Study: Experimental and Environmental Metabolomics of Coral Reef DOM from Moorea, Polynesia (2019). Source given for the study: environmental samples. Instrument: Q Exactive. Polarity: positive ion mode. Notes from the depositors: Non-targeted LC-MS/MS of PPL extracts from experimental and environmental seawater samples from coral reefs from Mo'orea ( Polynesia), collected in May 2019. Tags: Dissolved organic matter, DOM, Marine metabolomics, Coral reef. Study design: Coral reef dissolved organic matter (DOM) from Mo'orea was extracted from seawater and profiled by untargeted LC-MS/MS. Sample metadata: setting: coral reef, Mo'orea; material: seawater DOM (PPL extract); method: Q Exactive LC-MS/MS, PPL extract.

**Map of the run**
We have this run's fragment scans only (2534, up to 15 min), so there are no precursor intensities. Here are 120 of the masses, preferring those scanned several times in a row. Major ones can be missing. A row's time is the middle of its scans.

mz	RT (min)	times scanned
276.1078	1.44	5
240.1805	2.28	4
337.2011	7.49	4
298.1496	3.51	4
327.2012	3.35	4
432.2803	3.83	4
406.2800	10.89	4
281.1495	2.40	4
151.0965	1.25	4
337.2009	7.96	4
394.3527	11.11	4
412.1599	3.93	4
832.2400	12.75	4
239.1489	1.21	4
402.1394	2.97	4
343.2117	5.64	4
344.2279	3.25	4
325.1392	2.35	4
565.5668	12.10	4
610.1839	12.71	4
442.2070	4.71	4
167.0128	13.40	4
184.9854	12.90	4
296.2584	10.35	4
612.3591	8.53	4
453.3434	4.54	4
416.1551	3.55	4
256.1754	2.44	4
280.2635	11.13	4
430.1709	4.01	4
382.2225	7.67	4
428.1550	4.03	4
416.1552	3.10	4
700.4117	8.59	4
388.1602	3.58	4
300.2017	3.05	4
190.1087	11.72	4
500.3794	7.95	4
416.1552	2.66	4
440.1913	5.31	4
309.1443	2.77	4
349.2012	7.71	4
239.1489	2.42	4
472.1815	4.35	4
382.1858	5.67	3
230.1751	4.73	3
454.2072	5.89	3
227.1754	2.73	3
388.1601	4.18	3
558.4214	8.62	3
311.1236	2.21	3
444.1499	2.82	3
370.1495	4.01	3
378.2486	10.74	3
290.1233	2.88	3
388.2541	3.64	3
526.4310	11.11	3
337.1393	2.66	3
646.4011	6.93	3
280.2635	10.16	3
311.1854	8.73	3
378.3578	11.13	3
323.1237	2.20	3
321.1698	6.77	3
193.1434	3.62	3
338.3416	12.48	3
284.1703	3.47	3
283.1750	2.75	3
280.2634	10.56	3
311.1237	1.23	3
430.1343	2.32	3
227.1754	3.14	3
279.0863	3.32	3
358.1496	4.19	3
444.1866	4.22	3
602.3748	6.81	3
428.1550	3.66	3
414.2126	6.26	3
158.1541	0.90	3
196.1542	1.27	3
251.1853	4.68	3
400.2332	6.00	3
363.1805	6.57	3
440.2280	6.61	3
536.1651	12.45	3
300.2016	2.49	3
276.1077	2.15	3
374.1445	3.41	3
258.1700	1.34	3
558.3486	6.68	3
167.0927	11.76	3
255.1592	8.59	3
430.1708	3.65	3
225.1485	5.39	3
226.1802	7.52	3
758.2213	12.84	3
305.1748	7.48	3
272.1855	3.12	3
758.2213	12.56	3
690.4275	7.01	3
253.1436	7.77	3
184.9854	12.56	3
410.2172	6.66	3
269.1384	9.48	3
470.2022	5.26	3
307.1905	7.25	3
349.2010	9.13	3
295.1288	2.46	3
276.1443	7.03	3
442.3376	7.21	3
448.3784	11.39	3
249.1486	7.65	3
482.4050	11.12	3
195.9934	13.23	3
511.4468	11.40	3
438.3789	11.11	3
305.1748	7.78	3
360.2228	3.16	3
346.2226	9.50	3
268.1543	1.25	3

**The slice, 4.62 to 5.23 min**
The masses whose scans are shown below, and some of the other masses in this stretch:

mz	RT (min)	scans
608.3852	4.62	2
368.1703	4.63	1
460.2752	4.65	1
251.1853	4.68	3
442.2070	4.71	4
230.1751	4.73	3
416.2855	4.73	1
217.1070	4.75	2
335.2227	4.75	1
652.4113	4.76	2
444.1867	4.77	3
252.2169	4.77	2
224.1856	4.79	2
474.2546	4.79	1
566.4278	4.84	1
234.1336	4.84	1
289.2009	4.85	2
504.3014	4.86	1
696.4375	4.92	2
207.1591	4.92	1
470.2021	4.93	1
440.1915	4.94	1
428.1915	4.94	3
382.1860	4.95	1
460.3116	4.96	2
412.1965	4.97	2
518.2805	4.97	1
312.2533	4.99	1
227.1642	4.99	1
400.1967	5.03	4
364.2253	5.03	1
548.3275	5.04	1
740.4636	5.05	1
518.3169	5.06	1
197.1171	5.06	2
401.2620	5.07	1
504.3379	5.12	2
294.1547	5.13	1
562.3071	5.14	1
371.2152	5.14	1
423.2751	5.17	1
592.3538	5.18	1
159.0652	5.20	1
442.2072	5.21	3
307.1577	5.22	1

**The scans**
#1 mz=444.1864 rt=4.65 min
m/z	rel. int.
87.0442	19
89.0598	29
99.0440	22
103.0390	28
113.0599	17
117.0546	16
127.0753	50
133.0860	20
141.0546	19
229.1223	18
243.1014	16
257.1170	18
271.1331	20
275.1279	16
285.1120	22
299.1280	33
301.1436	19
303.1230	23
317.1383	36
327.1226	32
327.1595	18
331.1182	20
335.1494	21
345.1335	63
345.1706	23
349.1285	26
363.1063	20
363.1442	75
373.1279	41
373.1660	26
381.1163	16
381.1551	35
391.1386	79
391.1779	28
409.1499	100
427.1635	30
Ion C20H30NO10+, likely [M+NH4]+ of C20H26O10; structure open.
Peak formulas, by exact mass:
m/z 87.0442 C4H7O2+
m/z 89.0598 C4H9O2+
m/z 99.0440 C5H7O2+
m/z 103.0390 C4H7O3+
m/z 113.0599 C6H9O2+
m/z 117.0546 C5H9O3+
m/z 127.0753 C7H11O2+
m/z 133.0860 C6H13O3+
m/z 141.0546 C7H9O3+
m/z 229.1223 C15H17O2+
m/z 243.1014 C15H15O3+
m/z 271.1331 C17H19O3+
m/z 275.1279 C16H19O4+
m/z 285.1120 C17H17O4+
m/z 299.1280 C18H19O4+
m/z 301.1436 C18H21O4+
m/z 303.1230 C17H19O5+
m/z 317.1383 C18H21O5+
m/z 327.1226 C19H19O5+
m/z 331.1182 C18H19O6+
m/z 335.1494 C18H23O6+
m/z 345.1335 C19H21O6+
m/z 349.1285 C18H21O7+
m/z 363.1442 C19H23O7+
m/z 373.1279 C20H21O7+
m/z 381.1551 C19H25O8+ (CH5NO2 lost)
m/z 391.1386 C20H23O8+ (2 H2O + NH3 lost)
m/z 409.1499 C20H25O9+ (H2O + NH3 lost)

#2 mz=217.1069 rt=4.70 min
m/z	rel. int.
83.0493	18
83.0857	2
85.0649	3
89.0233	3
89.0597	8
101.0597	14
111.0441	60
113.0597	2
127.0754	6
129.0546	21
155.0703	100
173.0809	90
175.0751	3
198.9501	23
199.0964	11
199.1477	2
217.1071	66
Ion formula C10H17O5+; adduct and structure open.
Peak formulas, by exact mass:
m/z 83.0493 C5H7O+
m/z 89.0597 C4H9O2+
m/z 101.0597 C5H9O2+
m/z 111.0441 C6H7O2+
m/z 127.0754 C7H11O2+ (C3H6O3 lost)
m/z 129.0546 C6H9O3+ (C4H8O2 lost)
m/z 155.0703 C8H11O3+ (C2H6O2 lost)
m/z 173.0809 C8H13O4+ (C2H4O lost)
m/z 199.0964 C10H15O4+ (H2O lost)
m/z 217.1071 C10H17O5+ precursor

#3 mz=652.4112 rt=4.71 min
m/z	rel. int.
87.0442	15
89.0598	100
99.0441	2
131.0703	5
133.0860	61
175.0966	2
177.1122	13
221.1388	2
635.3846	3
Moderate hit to HO-PEG14-OH, OCCOCCOCCOCCOCCOCCOCCOCCOCCOCCOCCOCCOCCOCCO; C28H58O15 as [M+NH4]+. The formula is firmer than the structure.
Peak formulas, by exact mass:
m/z 87.0442 C4H7O2+
m/z 89.0598 C4H9O2+
m/z 131.0703 C6H11O3+
m/z 133.0860 C6H13O3+
m/z 175.0966 C8H15O4+
m/z 177.1122 C8H17O4+
m/z 221.1388 C10H21O5+

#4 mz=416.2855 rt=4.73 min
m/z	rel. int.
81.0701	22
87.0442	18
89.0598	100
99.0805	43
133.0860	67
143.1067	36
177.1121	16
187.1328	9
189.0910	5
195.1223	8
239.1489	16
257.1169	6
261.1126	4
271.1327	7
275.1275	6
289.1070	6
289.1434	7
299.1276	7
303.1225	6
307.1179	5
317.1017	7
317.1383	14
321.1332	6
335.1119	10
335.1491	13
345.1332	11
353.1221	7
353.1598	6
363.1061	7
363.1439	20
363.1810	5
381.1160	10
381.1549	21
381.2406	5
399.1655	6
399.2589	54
Ion C18H42NO9+, likely [M+NH4]+ of C18H38O9; structure open.
Peak formulas, by exact mass:
m/z 81.0701 C6H9+
m/z 87.0442 C4H7O2+
m/z 89.0598 C4H9O2+
m/z 99.0805 C6H11O+
m/z 133.0860 C6H13O3+
m/z 143.1067 C8H15O2+
m/z 177.1121 C8H17O4+
m/z 187.1328 C10H19O3+
m/z 189.0910 C12H13O2+
m/z 195.1223 C8H19O5+
m/z 239.1489 C10H23O6+
m/z 399.2589 C18H39O9+ (NH3 lost)

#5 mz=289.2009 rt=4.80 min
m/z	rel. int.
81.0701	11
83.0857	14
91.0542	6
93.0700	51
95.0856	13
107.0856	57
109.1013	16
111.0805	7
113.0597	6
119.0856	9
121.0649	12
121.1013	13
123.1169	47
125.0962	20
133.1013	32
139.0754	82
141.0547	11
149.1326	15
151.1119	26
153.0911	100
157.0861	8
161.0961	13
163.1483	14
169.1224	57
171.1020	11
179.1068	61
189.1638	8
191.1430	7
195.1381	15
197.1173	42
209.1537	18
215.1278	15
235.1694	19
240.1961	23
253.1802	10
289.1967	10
Ion formula C15H29O5+; adduct and structure open.
Peak formulas, by exact mass:
m/z 81.0701 C6H9+
m/z 83.0857 C6H11+
m/z 91.0542 C7H7+
m/z 93.0700 C7H9+
m/z 95.0856 C7H11+
m/z 107.0856 C8H11+
m/z 109.1013 C8H13+
m/z 111.0805 C7H11O+
m/z 113.0597 C6H9O2+
m/z 119.0856 C9H11+
m/z 121.0649 C8H9O+
m/z 121.1013 C9H13+
m/z 123.1169 C9H15+
m/z 125.0962 C8H13O+
m/z 133.1013 C10H13+
m/z 139.0754 C8H11O2+
m/z 141.0547 C7H9O3+
m/z 149.1326 C11H17+
m/z 151.1119 C10H15O+
m/z 153.0911 C9H13O2+
m/z 157.0861 C8H13O3+
m/z 163.1483 C12H19+
m/z 169.1224 C10H17O2+
m/z 171.1020 C9H15O3+
m/z 189.1638 C14H21+
m/z 191.1430 C13H19O+
m/z 195.1381 C12H19O2+
m/z 209.1537 C13H21O2+
m/z 215.1278 C11H19O4+ (C4H10O lost)
m/z 235.1694 C15H23O2+ (3 H2O lost)
m/z 253.1802 C15H25O3+ (2 H2O lost)

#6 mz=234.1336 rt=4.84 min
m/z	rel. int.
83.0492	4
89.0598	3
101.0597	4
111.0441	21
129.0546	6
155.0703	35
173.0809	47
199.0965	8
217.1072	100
Ion formula C10H20NO5+; adduct and structure open.
Peak formulas, by exact mass:
m/z 111.0441 C6H7O2+
m/z 129.0546 C6H9O3+
m/z 155.0703 C8H11O3+
m/z 173.0809 C8H13O4+ (C2H7NO lost)
m/z 199.0965 C10H15O4+ (H2O + NH3 lost)
m/z 217.1072 C10H17O5+ (NH3 lost)

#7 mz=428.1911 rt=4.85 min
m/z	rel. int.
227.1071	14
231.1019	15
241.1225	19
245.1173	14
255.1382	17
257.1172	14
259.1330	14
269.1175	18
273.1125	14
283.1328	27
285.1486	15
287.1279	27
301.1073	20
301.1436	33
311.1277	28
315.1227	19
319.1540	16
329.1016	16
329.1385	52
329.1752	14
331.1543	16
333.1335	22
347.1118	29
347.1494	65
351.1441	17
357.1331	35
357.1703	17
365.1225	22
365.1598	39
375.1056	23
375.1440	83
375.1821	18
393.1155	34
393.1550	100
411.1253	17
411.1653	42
Ion C20H30NO9+, likely [M+NH4]+ of C20H26O9; structure open.
Peak formulas, by exact mass:
m/z 227.1071 C15H15O2+
m/z 231.1019 C14H15O3+
m/z 245.1173 C15H17O3+
m/z 255.1382 C17H19O2+
m/z 259.1330 C16H19O3+
m/z 269.1175 C17H17O3+
m/z 283.1328 C18H19O3+
m/z 285.1486 C18H21O3+
m/z 287.1279 C17H19O4+
m/z 301.1073 C17H17O5+
m/z 301.1436 C18H21O4+
m/z 311.1277 C19H19O4+
m/z 315.1227 C18H19O5+
m/z 319.1540 C18H23O5+
m/z 329.1016 C18H17O6+
m/z 329.1385 C19H21O5+
m/z 331.1543 C19H23O5+
m/z 333.1335 C18H21O6+
m/z 347.1118 C18H19O7+
m/z 347.1494 C19H23O6+
m/z 351.1441 C18H23O7+ (C2H7NO2 lost)
m/z 357.1331 C20H21O6+
m/z 365.1225 C18H21O8+
m/z 365.1598 C19H25O7+ (CH5NO2 lost)
m/z 375.1440 C20H23O7+ (2 H2O + NH3 lost)
m/z 393.1550 C20H25O8+ (H2O + NH3 lost)
m/z 411.1653 C20H27O9+ (NH3 lost)

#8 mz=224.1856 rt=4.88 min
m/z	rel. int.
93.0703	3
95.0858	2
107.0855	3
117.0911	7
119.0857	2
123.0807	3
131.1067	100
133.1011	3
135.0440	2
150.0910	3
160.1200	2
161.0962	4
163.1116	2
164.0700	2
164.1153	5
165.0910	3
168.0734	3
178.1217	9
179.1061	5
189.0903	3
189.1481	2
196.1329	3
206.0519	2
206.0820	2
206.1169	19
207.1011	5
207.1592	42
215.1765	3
Ion C10H26NO4+, likely [M+NH4]+ of C10H22O4; structure open. Likely class: Organooxygen compounds.
Peak formulas, by exact mass:
m/z 117.0911 C6H13O2+
m/z 131.1067 C7H15O2+
m/z 207.1592 C10H23O4+ (NH3 lost)
Structure candidates for C10H22O4 [M+NH4]+, most likely first:
COCC(C)OCC(C)OCC(C)O, p=0.19
1-[1-(2-methoxypropoxy)propan-2-yloxy]propan-2-ol, COC(C)COCC(C)OCC(C)O, p=0.05
3-[3-(3-methoxypropoxy)propoxy]propan-1-ol, COCCCOCCCOCCCO, p=0.04
1-[2-(2-methoxypropoxy)propoxy]propan-2-ol, COC(C)COC(C)COCC(C)O, p=0.04
something else, p=0.68

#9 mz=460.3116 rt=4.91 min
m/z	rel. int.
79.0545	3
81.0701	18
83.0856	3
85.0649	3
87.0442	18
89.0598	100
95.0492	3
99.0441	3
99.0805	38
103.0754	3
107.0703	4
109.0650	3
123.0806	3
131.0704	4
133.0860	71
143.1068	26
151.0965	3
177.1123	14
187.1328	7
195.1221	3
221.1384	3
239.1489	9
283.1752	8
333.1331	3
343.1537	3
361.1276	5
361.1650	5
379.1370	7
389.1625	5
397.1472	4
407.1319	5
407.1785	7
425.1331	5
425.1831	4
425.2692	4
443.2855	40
Ion C20H46NO10+, likely [M+NH4]+ of C20H42O10; structure open. Likely class: Organooxygen compounds.
Peak formulas, by exact mass:
m/z 81.0701 C6H9+
m/z 87.0442 C4H7O2+
m/z 89.0598 C4H9O2+
m/z 99.0805 C6H11O+
m/z 133.0860 C6H13O3+
m/z 143.1068 C8H15O2+
m/z 177.1123 C8H17O4+
m/z 187.1328 C10H19O3+
m/z 239.1489 C10H23O6+
m/z 283.1752 C12H27O7+
m/z 443.2855 C20H43O10+ (NH3 lost)

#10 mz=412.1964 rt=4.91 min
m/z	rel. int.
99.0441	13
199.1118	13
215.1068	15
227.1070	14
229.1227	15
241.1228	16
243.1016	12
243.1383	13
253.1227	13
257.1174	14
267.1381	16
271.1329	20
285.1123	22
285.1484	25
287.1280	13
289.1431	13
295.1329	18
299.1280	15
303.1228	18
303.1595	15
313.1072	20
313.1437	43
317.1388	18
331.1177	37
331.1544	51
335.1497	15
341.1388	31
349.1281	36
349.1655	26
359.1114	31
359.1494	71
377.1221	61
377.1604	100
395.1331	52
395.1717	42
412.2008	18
Ion C20H30NO8+, likely [M+NH4]+ of C20H26O8; structure open.
Peak formulas, by exact mass:
m/z 99.0441 C5H7O2+
m/z 199.1118 C14H15O+
m/z 215.1068 C14H15O2+
m/z 229.1227 C15H17O2+
m/z 243.1383 C16H19O2+
m/z 253.1227 C17H17O2+
m/z 267.1381 C18H19O2+
m/z 271.1329 C17H19O3+
m/z 285.1123 C17H17O4+
m/z 285.1484 C18H21O3+
m/z 287.1280 C17H19O4+
m/z 289.1431 C17H21O4+
m/z 295.1329 C19H19O3+
m/z 299.1280 C18H19O4+
m/z 303.1228 C17H19O5+
m/z 303.1595 C18H23O4+
m/z 313.1072 C18H17O5+
m/z 313.1437 C19H21O4+
m/z 317.1388 C18H21O5+
m/z 331.1177 C18H19O6+
m/z 331.1544 C19H23O5+
m/z 335.1497 C18H23O6+ (C2H7NO2 lost)
m/z 341.1388 C20H21O5+
m/z 349.1281 C18H21O7+
m/z 349.1655 C19H25O6+ (CH5NO2 lost)
m/z 359.1494 C20H23O6+ (2 H2O + NH3 lost)
m/z 377.1604 C20H25O7+ (H2O + NH3 lost)
m/z 412.2008 C20H30NO8+ precursor

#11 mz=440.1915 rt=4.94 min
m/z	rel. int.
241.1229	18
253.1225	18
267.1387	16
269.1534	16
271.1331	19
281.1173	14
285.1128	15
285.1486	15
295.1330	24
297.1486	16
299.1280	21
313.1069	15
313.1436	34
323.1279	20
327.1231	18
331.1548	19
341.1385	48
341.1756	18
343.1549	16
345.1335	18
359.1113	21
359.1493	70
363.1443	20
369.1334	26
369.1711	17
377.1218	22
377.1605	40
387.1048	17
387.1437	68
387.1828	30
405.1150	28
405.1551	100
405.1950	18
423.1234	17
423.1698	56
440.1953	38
Ion C21H30NO9+, likely [M+NH4]+ of C21H26O9; structure open.
Peak formulas, by exact mass:
m/z 241.1229 C16H17O2+
m/z 267.1387 C18H19O2+
m/z 269.1534 C18H21O2+
m/z 271.1331 C17H19O3+
m/z 281.1173 C18H17O3+
m/z 285.1486 C18H21O3+
m/z 295.1330 C19H19O3+
m/z 297.1486 C19H21O3+
m/z 299.1280 C18H19O4+
m/z 313.1069 C18H17O5+
m/z 313.1436 C19H21O4+
m/z 323.1279 C20H19O4+
m/z 327.1231 C19H19O5+
m/z 331.1548 C19H23O5+
m/z 341.1385 C20H21O5+
m/z 343.1549 C20H23O5+
m/z 345.1335 C19H21O6+
m/z 359.1493 C20H23O6+
m/z 363.1443 C19H23O7+ (C2H7NO2 lost)
m/z 369.1334 C21H21O6+
m/z 377.1605 C20H25O7+ (CH5NO2 lost)
m/z 387.1437 C21H23O7+ (2 H2O + NH3 lost)
m/z 405.1551 C21H25O8+ (H2O + NH3 lost)
m/z 440.1953 C21H30NO9+ precursor

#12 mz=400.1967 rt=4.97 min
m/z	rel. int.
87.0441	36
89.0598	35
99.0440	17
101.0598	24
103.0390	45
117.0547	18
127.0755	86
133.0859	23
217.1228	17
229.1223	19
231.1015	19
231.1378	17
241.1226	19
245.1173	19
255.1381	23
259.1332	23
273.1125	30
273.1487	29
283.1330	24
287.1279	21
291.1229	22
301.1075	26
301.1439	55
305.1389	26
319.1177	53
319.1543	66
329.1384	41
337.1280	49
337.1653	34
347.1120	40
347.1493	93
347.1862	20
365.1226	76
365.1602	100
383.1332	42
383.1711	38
Ion C19H30NO8+, likely [M+NH4]+ of C19H26O8; structure open.
Peak formulas, by exact mass:
m/z 87.0441 C4H7O2+
m/z 89.0598 C4H9O2+
m/z 99.0440 C5H7O2+
m/z 101.0598 C5H9O2+
m/z 103.0390 C4H7O3+
m/z 117.0547 C5H9O3+
m/z 127.0755 C7H11O2+
m/z 133.0859 C6H13O3+
m/z 217.1228 C14H17O2+
m/z 231.1378 C15H19O2+
m/z 241.1226 C16H17O2+
m/z 255.1381 C17H19O2+
m/z 259.1332 C16H19O3+
m/z 273.1125 C16H17O4+
m/z 273.1487 C17H21O3+
m/z 283.1330 C18H19O3+
m/z 287.1279 C17H19O4+
m/z 291.1229 C16H19O5+
m/z 301.1075 C17H17O5+
m/z 301.1439 C18H21O4+
m/z 305.1389 C17H21O5+
m/z 319.1177 C17H19O6+
m/z 319.1543 C18H23O5+
m/z 329.1384 C19H21O5+
m/z 337.1280 C17H21O7+
m/z 337.1653 C18H25O6+ (CH5NO2 lost)
m/z 347.1493 C19H23O6+ (2 H2O + NH3 lost)
m/z 365.1602 C19H25O7+ (H2O + NH3 lost)
m/z 383.1711 C19H27O8+ (NH3 lost)

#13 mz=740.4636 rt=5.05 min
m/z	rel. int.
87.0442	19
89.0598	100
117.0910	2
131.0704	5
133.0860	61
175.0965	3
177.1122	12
Likely HO-PEG16-OH, OCCOCCOCCOCCOCCOCCOCCOCCOCCOCCOCCOCCOCCOCCOCCOCCO (C32H66O17, [M+NH4]+).
Peak formulas, by exact mass:
m/z 87.0442 C4H7O2+
m/z 89.0598 C4H9O2+
m/z 131.0704 C6H11O3+
m/z 133.0860 C6H13O3+
m/z 177.1122 C8H17O4+
Structure candidates for C32H66O17 [M+NH4]+, most likely first:
HO-PEG16-OH, OCCOCCOCCOCCOCCOCCOCCOCCOCCOCCOCCOCCOCCOCCOCCOCCO, p=0.84
something else, p=0.16

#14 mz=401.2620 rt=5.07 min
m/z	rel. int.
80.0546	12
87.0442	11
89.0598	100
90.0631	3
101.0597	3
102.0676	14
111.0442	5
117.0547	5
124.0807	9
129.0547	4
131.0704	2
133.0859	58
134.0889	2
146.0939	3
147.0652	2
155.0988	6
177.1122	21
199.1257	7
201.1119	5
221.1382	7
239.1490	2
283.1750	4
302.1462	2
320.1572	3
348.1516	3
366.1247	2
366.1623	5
By mass alone: 133.0859 C6H13O3+, 117.0547 C5H9O3+, 89.0598 C4H9O2+, 87.0442 C4H7O2+. Possible markers: 133.0859 (polyethylene glycol unit), 89.0598 (polyethylene glycol unit).

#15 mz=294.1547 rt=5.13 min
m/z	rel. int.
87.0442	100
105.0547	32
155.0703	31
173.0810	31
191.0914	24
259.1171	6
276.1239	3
Tentatively 3R-[3R-(3R-Hydroxybutyryloxy)-butyryloxy)buteric acid, CC(O)CC(=O)OC(C)CC(=O)OC(C)CC(=O)O (C12H20O7, [M+NH4]+).
Peak formulas, by exact mass:
m/z 87.0442 C4H7O2+
m/z 105.0547 C4H9O3+
m/z 155.0703 C8H11O3+
m/z 173.0810 C8H13O4+
m/z 191.0914 C8H15O5+
m/z 259.1171 C12H19O6+ (H2O + NH3 lost)
Structure candidates for C12H20O7 [M+NH4]+, most likely first:
3R-[3R-(3R-Hydroxybutyryloxy)-butyryloxy)buteric acid, CC(O)CC(=O)OC(C)CC(=O)OC(C)CC(=O)O, p=0.70
something else, p=0.30

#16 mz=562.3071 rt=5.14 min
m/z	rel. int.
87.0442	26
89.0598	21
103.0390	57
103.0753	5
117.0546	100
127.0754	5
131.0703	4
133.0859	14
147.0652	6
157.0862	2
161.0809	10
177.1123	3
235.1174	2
Tentatively COC(=O)COCCOCCOCCOCCOCCOCCOCCOCCOCCOCC(=O)O (C23H44O14, [M+NH4]+). Likely class: Carboxylic acids and derivatives.
Peak formulas, by exact mass:
m/z 87.0442 C4H7O2+
m/z 89.0598 C4H9O2+
m/z 103.0390 C4H7O3+
m/z 103.0753 C5H11O2+
m/z 117.0546 C5H9O3+
m/z 127.0754 C7H11O2+
m/z 133.0859 C6H13O3+
m/z 147.0652 C6H11O4+
m/z 161.0809 C7H13O4+
Structure candidates for C23H44O14 [M+NH4]+, most likely first:
COC(=O)COCCOCCOCCOCCOCCOCCOCCOCCOCCOCC(=O)O, p=0.63
something else, p=0.37

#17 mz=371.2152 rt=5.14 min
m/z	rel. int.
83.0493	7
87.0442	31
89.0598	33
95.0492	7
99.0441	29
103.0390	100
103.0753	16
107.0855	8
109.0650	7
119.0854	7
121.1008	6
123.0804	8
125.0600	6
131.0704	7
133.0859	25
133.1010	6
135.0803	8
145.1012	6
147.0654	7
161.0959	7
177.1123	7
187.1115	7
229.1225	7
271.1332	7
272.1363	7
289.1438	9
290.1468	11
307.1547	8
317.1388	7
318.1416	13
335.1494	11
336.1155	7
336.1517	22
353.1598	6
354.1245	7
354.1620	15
By mass alone: 161.0959 C11H13O+, 147.0654 C6H11O4+, 145.1012 C11H13+, 135.0803 C9H11O+, 133.1010 C10H13+, 133.0859 C6H13O3+, 131.0704 C6H11O3+, 125.0600 C7H9O2+, 123.0804 C8H11O+, 121.1008 C9H13+, 119.0854 C9H11+, 109.0650 C7H9O+, 107.0855 C8H11+, 103.0753 C5H11O2+, 103.0390 C4H7O3+, 99.0441 C5H7O2+, 95.0492 C6H7O+, 89.0598 C4H9O2+, 87.0442 C4H7O2+, 83.0493 C5H7O+. Possible markers: 133.0859 (polyethylene glycol unit), 89.0598 (polyethylene glycol unit).

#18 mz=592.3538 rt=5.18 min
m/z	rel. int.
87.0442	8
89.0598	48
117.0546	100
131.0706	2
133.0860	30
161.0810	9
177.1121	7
Likely COC(=O)COCCOCCOCCOCCOCCOCCOCCOCCOCCOCCOCCO (C25H50O14, [M+NH4]+). Likely class: Carboxylic acids and derivatives.
Peak formulas, by exact mass:
m/z 87.0442 C4H7O2+
m/z 89.0598 C4H9O2+
m/z 117.0546 C5H9O3+
m/z 133.0860 C6H13O3+
m/z 161.0810 C7H13O4+
m/z 177.1121 C8H17O4+
Structure candidates for C25H50O14 [M+NH4]+, most likely first:
COC(=O)COCCOCCOCCOCCOCCOCCOCCOCCOCCOCCOCCO, p=0.74
something else, p=0.26

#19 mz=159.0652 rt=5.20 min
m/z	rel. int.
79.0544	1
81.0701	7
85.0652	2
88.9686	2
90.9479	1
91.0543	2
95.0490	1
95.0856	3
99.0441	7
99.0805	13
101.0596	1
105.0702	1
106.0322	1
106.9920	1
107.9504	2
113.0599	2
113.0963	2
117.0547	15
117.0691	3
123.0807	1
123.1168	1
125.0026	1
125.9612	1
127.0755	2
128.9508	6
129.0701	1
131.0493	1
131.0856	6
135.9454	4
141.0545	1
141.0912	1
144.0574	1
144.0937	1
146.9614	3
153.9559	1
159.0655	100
Ion C7H11O4+, likely [M+H]+ of C7H10O4; structure open.
Peak formulas, by exact mass:
m/z 79.0544 C6H7+ (CH4O4 lost)
m/z 81.0701 C6H9+ (CH2O4 lost)
m/z 85.0652 C5H9O+ (C2H2O3 lost)
m/z 95.0490 C6H7O+ (CH2O2 + H2O lost)
m/z 99.0441 C5H7O2+ (C2H4O2 lost)
m/z 101.0596 C5H9O2+ (C2H2O2 lost)
m/z 113.0599 C6H9O2+ (CH2O2 lost)
m/z 117.0547 C5H9O3+ (C2H2O lost)
m/z 141.0545 C7H9O3+ (H2O lost)
m/z 159.0655 C7H11O4+ precursor

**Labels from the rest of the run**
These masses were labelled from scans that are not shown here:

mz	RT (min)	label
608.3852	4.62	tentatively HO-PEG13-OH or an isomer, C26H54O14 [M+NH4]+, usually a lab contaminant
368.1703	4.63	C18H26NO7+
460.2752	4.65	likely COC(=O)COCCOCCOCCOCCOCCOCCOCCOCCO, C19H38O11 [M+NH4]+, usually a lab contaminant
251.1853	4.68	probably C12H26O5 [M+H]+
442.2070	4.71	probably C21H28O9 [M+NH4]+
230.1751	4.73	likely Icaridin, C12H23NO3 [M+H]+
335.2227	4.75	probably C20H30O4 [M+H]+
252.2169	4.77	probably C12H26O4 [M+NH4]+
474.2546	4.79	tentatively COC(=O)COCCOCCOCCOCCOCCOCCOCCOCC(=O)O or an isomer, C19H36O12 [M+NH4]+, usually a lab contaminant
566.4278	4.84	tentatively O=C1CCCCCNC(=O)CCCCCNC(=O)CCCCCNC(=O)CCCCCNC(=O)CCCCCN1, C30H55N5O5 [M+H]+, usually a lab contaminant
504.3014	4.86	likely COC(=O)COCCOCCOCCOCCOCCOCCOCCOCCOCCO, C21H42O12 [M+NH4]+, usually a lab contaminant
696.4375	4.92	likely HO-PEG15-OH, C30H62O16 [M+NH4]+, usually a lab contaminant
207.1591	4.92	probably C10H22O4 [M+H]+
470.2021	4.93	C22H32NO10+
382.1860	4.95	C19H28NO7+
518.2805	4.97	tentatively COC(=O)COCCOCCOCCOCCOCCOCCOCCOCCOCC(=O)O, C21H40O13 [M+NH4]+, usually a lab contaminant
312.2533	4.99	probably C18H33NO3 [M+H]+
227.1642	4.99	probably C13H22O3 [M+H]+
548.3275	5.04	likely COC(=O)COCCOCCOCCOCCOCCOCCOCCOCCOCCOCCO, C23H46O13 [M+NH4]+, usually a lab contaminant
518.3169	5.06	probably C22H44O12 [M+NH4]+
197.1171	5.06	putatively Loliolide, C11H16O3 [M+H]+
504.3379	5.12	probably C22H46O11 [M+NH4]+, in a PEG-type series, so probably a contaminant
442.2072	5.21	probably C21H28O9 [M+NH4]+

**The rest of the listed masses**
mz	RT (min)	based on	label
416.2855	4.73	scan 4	probably C18H38O9 [M+NH4]+, in a PEG-type series, so probably a contaminant
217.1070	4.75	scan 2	C10H17O5+
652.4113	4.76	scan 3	tentatively HO-PEG14-OH or an isomer, C28H58O15 [M+NH4]+, usually a lab contaminant
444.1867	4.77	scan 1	probably C20H26O10 [M+NH4]+
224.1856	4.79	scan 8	probably C10H22O4 [M+NH4]+
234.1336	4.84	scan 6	C10H20NO5+
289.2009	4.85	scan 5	C15H29O5+
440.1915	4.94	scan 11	probably C21H26O9 [M+NH4]+
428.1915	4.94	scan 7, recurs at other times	probably C20H26O9 [M+NH4]+ (perhaps background, or a peak's tail)
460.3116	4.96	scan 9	probably C20H42O10 [M+NH4]+, in a PEG-type series, so probably a contaminant
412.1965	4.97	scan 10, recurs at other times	probably C20H26O8 [M+NH4]+ (perhaps background, or a peak's tail)
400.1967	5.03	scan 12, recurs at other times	probably C19H26O8 [M+NH4]+ (perhaps background, or a peak's tail)
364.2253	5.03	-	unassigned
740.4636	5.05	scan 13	likely HO-PEG16-OH, C32H66O17 [M+NH4]+, usually a lab contaminant
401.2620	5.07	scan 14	unassigned
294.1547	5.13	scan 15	tentatively 3R-[3R-(3R-Hydroxybutyryloxy)-butyryloxy)buteric acid, C12H20O7 [M+NH4]+
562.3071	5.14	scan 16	tentatively COC(=O)COCCOCCOCCOCCOCCOCCOCCOCCOCCOCC(=O)O, C23H44O14 [M+NH4]+, usually a lab contaminant
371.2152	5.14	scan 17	unassigned
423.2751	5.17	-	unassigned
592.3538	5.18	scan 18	likely COC(=O)COCCOCCOCCOCCOCCOCCOCCOCCOCCOCCOCCO, C25H50O14 [M+NH4]+, usually a lab contaminant
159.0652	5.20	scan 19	probably C7H10O4 [M+H]+
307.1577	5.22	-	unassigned